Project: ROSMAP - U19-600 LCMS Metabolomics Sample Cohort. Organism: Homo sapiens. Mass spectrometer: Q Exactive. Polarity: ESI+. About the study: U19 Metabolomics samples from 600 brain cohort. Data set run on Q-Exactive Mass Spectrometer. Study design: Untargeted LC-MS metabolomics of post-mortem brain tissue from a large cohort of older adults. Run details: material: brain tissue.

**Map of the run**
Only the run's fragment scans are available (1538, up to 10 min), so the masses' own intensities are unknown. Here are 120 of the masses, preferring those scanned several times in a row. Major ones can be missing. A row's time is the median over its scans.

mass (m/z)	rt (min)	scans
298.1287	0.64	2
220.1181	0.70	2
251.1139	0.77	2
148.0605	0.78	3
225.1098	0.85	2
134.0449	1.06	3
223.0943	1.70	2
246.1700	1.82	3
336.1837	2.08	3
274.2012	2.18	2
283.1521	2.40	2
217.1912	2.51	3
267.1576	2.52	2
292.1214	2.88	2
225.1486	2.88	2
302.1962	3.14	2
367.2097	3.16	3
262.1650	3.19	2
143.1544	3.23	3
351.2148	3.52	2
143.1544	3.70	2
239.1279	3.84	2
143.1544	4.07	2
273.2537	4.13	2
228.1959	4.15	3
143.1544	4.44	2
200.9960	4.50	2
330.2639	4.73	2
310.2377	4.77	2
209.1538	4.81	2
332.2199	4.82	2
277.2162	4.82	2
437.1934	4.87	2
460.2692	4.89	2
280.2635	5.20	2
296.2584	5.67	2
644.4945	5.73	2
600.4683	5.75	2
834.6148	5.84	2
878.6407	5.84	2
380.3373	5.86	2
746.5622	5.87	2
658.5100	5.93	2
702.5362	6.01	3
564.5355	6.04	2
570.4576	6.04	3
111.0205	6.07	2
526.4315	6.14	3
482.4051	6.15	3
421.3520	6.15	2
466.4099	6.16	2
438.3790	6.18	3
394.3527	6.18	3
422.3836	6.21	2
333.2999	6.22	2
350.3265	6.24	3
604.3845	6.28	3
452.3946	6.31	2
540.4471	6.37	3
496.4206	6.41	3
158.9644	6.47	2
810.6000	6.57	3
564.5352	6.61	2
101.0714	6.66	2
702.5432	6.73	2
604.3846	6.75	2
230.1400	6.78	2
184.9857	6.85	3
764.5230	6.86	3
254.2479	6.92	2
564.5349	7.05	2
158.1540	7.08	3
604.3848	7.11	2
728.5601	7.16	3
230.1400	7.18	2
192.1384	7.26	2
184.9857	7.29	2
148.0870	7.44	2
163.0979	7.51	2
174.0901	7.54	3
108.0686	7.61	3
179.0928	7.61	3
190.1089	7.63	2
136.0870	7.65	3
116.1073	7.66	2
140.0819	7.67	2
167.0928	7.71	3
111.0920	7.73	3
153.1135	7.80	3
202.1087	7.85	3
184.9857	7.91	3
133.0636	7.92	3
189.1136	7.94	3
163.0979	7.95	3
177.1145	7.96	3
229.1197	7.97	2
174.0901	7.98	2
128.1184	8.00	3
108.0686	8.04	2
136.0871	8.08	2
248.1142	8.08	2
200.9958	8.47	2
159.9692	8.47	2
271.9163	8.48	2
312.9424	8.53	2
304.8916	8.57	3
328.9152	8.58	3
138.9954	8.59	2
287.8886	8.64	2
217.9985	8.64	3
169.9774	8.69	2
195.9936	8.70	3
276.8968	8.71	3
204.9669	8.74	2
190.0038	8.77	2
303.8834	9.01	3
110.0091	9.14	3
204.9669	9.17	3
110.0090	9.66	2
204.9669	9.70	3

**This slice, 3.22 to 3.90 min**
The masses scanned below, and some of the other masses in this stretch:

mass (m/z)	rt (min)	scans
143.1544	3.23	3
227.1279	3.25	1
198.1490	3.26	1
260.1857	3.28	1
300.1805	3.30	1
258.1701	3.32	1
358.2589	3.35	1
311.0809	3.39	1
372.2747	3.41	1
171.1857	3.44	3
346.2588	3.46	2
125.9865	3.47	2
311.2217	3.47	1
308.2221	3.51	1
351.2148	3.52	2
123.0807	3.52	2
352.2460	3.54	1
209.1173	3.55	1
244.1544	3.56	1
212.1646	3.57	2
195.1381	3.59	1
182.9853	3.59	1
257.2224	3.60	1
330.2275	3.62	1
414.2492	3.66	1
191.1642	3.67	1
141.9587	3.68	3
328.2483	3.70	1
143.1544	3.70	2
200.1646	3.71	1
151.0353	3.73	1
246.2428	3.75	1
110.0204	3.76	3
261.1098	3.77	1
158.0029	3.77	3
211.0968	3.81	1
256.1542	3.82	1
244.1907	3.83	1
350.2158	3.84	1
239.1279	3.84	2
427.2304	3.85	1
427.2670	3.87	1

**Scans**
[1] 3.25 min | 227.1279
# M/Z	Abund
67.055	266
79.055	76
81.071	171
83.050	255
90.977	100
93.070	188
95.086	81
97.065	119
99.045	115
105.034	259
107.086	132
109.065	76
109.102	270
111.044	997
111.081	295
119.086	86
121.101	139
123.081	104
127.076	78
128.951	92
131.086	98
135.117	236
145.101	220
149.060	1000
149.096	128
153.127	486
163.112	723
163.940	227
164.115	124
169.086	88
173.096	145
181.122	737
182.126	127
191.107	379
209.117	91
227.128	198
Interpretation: The ion is C12H19O4+. (p = 1.00).
Annotated peaks:
  67.055 C5H7+
  79.055 C6H7+
  81.071 C6H9+
  83.050 C5H7O+
  93.070 C7H9+
  95.086 C7H11+
  97.065 C6H9O+
  99.045 C5H7O2+
  105.034 C7H5O+
  107.086 C8H11+
  109.065 C7H9O+
  109.102 C8H13+
  111.044 C6H7O2+
  111.081 C7H11O+
  119.086 C9H11+
  121.101 C9H13+
  123.081 C8H11O+
  127.076 C7H11O2+
  131.086 C10H11+
  135.117 C10H15+ loss of C2H4O4
  145.101 C11H13+
  149.060 C9H9O2+
  149.096 C10H13O+ loss of C2H6O3
  153.127 C10H17O+ loss of C2H2O3
  163.112 C11H15O+ loss of CH2O2 + H2O
  169.086 C9H13O3+ loss of C3H6O
  173.096 C12H13O+ loss of 3 H2O
  181.122 C11H17O2+ loss of CH2O2
  191.107 C12H15O2+ loss of 2 H2O
  209.117 C12H17O3+ loss of H2O
  227.128 C12H19O4+ (precursor)

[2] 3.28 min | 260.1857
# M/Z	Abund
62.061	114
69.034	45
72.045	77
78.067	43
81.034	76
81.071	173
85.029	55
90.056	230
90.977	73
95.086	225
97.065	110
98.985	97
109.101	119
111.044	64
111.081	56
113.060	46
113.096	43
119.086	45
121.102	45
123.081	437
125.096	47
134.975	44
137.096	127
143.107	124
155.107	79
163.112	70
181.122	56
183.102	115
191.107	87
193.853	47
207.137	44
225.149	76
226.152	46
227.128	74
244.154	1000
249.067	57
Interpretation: The ion is C13H26NO4+. (p = 0.99).
Annotated peaks:
  69.034 C4H5O+
  81.034 C5H5O+
  81.071 C6H9+
  85.029 C4H5O2+
  95.086 C7H11+
  97.065 C6H9O+
  109.101 C8H13+
  111.044 C6H7O2+
  111.081 C7H11O+
  113.060 C6H9O2+
  113.096 C7H13O+
  119.086 C9H11+
  121.102 C9H13+
  123.081 C8H11O+
  125.096 C8H13O+
  137.096 C9H13O+
  143.107 C8H15O2+
  155.107 C9H15O2+
  163.112 C11H15O+
  181.122 C11H17O2+
  183.102 C10H15O3+
  225.149 C13H21O3+ loss of H2O + NH3
  244.154 C12H22NO4+ loss of CH4

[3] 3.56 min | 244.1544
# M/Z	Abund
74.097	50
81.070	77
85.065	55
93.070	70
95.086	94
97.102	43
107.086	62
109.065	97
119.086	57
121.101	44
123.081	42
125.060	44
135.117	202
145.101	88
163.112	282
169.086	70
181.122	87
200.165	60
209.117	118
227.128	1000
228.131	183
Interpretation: Ion C12H22NO4+, likely [M+NH4]+ of C12H18O4; structure open. (p = 0.96).
Annotated peaks:
  81.070 C6H9+
  85.065 C5H9O+
  93.070 C7H9+
  95.086 C7H11+
  97.102 C7H13+
  107.086 C8H11+
  109.065 C7H9O+
  119.086 C9H11+
  121.101 C9H13+
  123.081 C8H11O+
  125.060 C7H9O2+
  135.117 C10H15+
  145.101 C11H13+
  163.112 C11H15O+
  169.086 C9H13O3+ loss of C3H9NO
  181.122 C11H17O2+ loss of CH5NO2
  200.165 C11H22NO2+ loss of CO2
  209.117 C12H17O3+ loss of H2O + NH3
  227.128 C12H19O4+ loss of NH3

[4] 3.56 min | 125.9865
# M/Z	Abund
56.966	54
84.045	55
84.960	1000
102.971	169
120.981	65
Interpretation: Likely calcium adduct ion: CaC3H4NO2+. (p = 0.65)

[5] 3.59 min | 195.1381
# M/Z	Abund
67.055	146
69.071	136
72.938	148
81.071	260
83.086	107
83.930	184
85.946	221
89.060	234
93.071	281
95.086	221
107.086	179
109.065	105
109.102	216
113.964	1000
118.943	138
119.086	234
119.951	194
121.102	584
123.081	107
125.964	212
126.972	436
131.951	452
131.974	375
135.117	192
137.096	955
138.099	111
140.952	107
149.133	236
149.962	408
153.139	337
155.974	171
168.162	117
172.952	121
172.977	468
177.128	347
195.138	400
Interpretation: Ion C12H19O2+, likely [M+H]+ of C12H18O2; structure open.

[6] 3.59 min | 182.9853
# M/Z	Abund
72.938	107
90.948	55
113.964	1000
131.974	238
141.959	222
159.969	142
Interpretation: Likely inorganic or metal-containing ion. (p = 0.80)

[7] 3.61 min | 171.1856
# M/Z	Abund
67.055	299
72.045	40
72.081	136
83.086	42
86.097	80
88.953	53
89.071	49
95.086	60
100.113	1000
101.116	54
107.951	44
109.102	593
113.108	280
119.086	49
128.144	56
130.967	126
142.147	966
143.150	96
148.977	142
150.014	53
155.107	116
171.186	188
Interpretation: Ion C10H23N2+, likely [M+H]+ of C10H22N2; structure open. (p = 0.84).
Annotated peaks:
  67.055 C5H7+
  72.081 C4H10N+ loss of C6H13N
  83.086 C6H11+ loss of C4H12N2
  86.097 C5H12N+ loss of C5H11N
  100.113 C6H14N+ loss of C4H9N
  113.108 C6H13N2+ loss of C4H10
  128.144 C8H18N+ loss of C2H5N
  171.186 C10H23N2+ (precursor)

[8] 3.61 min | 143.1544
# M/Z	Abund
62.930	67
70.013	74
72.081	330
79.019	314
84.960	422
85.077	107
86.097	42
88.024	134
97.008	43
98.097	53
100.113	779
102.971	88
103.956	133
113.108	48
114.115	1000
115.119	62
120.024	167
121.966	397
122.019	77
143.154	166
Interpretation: Ion C8H19N2+, likely [M+H]+ of C8H18N2; structure open. (p = 0.73).
Annotated peaks:
  72.081 C4H10N+ loss of C4H9N
  85.077 C4H9N2+ loss of C4H10
  86.097 C5H12N+ loss of C3H7N
  98.097 C6H12N+ loss of C2H7N
  100.113 C6H14N+ loss of C2H5N
  113.108 C6H13N2+ loss of C2H6
  143.154 C8H19N2+ (precursor)

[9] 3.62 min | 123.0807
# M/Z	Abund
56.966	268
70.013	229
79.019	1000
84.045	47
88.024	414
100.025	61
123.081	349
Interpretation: Ion C8H11O+, likely [M+H]+ of C8H10O; structure open. (p = 0.99).
Annotated peaks:
  79.019 C5H3O+ loss of C3H8
  123.081 C8H11O+ (precursor)

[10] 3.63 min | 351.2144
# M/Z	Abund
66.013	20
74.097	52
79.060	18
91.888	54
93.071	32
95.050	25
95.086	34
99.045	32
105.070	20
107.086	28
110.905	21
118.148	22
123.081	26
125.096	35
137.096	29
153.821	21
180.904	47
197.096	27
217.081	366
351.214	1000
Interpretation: The ion is C18H32NaO5+. Another ion of the same compound would help confirm this.

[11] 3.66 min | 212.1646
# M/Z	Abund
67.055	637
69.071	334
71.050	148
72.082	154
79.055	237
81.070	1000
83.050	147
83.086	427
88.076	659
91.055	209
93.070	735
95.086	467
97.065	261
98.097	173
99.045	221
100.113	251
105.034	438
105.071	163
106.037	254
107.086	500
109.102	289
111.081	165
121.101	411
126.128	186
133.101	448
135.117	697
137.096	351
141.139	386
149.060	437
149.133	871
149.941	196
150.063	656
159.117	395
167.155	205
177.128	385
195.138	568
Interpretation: Appears at about the same time as scan 5, and the two masses fit one molecule, C12H18O2, as [M+H]+ there and [M+NH4]+ here. So this ion is probably C12H22NO2+.
Annotated peaks:
  67.055 C5H7+
  69.071 C5H9+
  71.050 C4H7O+
  79.055 C6H7+
  81.070 C6H9+
  83.050 C5H7O+
  83.086 C6H11+
  91.055 C7H7+
  93.070 C7H9+
  95.086 C7H11+
  97.065 C6H9O+
  99.045 C5H7O2+
  105.034 C7H5O+
  105.071 C8H9+
  107.086 C8H11+
  109.102 C8H13+
  111.081 C7H11O+
  121.101 C9H13+ loss of C3H9NO2
  133.101 C10H13+
  135.117 C10H15+ loss of C2H7NO2
  137.096 C9H13O+ loss of C3H9NO
  149.133 C11H17+ loss of CH5NO2
  159.117 C12H15+ loss of 2 H2O + NH3
  177.128 C12H17O+ loss of H2O + NH3
  195.138 C12H19O2+ loss of NH3

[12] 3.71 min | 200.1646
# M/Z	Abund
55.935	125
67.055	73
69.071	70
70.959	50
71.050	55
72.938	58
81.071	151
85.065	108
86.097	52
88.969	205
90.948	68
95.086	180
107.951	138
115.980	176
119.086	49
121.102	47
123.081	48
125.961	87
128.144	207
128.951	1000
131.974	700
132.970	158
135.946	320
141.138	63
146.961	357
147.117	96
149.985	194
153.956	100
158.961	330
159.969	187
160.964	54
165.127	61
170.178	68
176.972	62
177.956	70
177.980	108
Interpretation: Best ion formula, uncertain: C11H22NO2+. Some main peaks are unassigned, so the spectrum may be mixed.

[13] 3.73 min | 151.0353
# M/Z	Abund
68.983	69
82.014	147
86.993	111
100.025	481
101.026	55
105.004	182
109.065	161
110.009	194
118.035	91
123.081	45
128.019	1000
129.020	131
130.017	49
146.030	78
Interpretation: Likely magnesium adduct ion: MgC5H7N2O2+. (p = 0.79)

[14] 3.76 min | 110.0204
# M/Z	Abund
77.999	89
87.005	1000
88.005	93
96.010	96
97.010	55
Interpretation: Likely inorganic or metal-containing ion. This scan alone may not settle the call. (p = 0.89)

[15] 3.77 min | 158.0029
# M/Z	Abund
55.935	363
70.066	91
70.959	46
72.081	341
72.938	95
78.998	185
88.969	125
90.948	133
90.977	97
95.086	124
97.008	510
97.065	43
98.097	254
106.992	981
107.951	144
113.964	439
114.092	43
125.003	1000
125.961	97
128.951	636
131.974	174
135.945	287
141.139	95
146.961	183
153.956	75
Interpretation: Formula: undetermined. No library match.

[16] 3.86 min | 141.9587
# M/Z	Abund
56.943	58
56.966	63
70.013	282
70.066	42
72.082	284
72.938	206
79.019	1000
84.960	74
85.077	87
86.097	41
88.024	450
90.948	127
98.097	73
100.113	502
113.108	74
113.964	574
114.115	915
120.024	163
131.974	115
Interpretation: Likely iron adduct ion: FeC3H4NO2+. This scan alone may not settle the call. (p = 0.95)

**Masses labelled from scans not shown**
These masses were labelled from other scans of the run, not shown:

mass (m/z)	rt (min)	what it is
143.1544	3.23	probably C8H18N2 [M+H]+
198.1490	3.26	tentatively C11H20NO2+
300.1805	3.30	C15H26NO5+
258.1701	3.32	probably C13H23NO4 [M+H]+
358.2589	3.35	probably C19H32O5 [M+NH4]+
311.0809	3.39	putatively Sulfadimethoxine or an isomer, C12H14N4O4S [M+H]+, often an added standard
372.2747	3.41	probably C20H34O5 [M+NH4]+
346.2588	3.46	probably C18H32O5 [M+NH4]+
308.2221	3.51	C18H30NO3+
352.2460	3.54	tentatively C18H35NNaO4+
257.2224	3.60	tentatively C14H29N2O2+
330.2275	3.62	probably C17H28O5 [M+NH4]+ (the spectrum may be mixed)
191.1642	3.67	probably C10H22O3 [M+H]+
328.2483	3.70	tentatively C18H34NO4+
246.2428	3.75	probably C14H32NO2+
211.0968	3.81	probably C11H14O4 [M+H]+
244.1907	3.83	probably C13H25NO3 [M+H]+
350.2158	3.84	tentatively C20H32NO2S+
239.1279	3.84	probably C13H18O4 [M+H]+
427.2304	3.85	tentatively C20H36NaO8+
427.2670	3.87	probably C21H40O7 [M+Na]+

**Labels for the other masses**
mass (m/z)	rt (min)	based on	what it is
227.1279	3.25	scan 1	C12H19O4+
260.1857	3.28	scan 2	C13H26NO4+
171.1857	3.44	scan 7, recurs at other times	probably C10H22N2 [M+H]+ (perhaps background, or a peak's tail)
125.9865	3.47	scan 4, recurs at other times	probably a calcium adduct ion (perhaps background, or a peak's tail)
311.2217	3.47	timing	probably [M+H-H2O]+ of the molecule that gives 346.2588 (C18H32O5)
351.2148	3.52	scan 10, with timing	probably [M+Na]+ of the molecule that gives 346.2588 (C18H32O5)
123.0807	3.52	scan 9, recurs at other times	probably C8H10O [M+H]+ (perhaps background, or a peak's tail)
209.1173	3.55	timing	probably [M+H-H2O]+ of the molecule that gives 244.1544 (C12H18O4)
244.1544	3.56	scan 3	probably C12H18O4 [M+NH4]+
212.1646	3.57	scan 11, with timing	probably [M+NH4]+ of the molecule that gives 195.1381 (C12H18O2)
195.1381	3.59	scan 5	probably C12H18O2 [M+H]+
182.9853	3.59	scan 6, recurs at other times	probably an inorganic or metal-containing ion (perhaps background, or a peak's tail)
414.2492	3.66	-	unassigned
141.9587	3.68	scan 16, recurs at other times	probably an iron adduct ion (perhaps background, or a peak's tail)
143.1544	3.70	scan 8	probably C8H18N2 [M+H]+
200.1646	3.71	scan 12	tentatively C11H22NO2+ (the spectrum may be mixed)
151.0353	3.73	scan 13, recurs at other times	probably a magnesium adduct ion (perhaps background, or a peak's tail)
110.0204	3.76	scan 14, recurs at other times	probably an inorganic or metal-containing ion (perhaps background, or a peak's tail)
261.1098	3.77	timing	probably [M+Na]+ of the molecule that gives 239.1279 (C13H18O4)
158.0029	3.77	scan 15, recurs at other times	unassigned (perhaps background, or a peak's tail)
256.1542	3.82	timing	probably [M+NH4]+ of the molecule that gives 239.1279 (C13H18O4)

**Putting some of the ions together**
- At 3.46 min, 3 masses probably come from one molecule, C18H32O5: 346.2588 [M+NH4]+, 351.2148 [M+Na]+ and 311.2217 [M+H-H2O]+.
- At 3.56 min, 2 masses probably come from one molecule, C12H18O4: 244.1544 [M+NH4]+ and 209.1173 [M+H-H2O]+.
- At 3.59 min, 2 masses probably come from one molecule, C12H18O2: 195.1381 [M+H]+ and 212.1646 [M+NH4]+.
- At 3.84 min, 3 masses probably come from one molecule, C13H18O4: 239.1279 [M+H]+, 261.1098 [M+Na]+ and 256.1542 [M+NH4]+.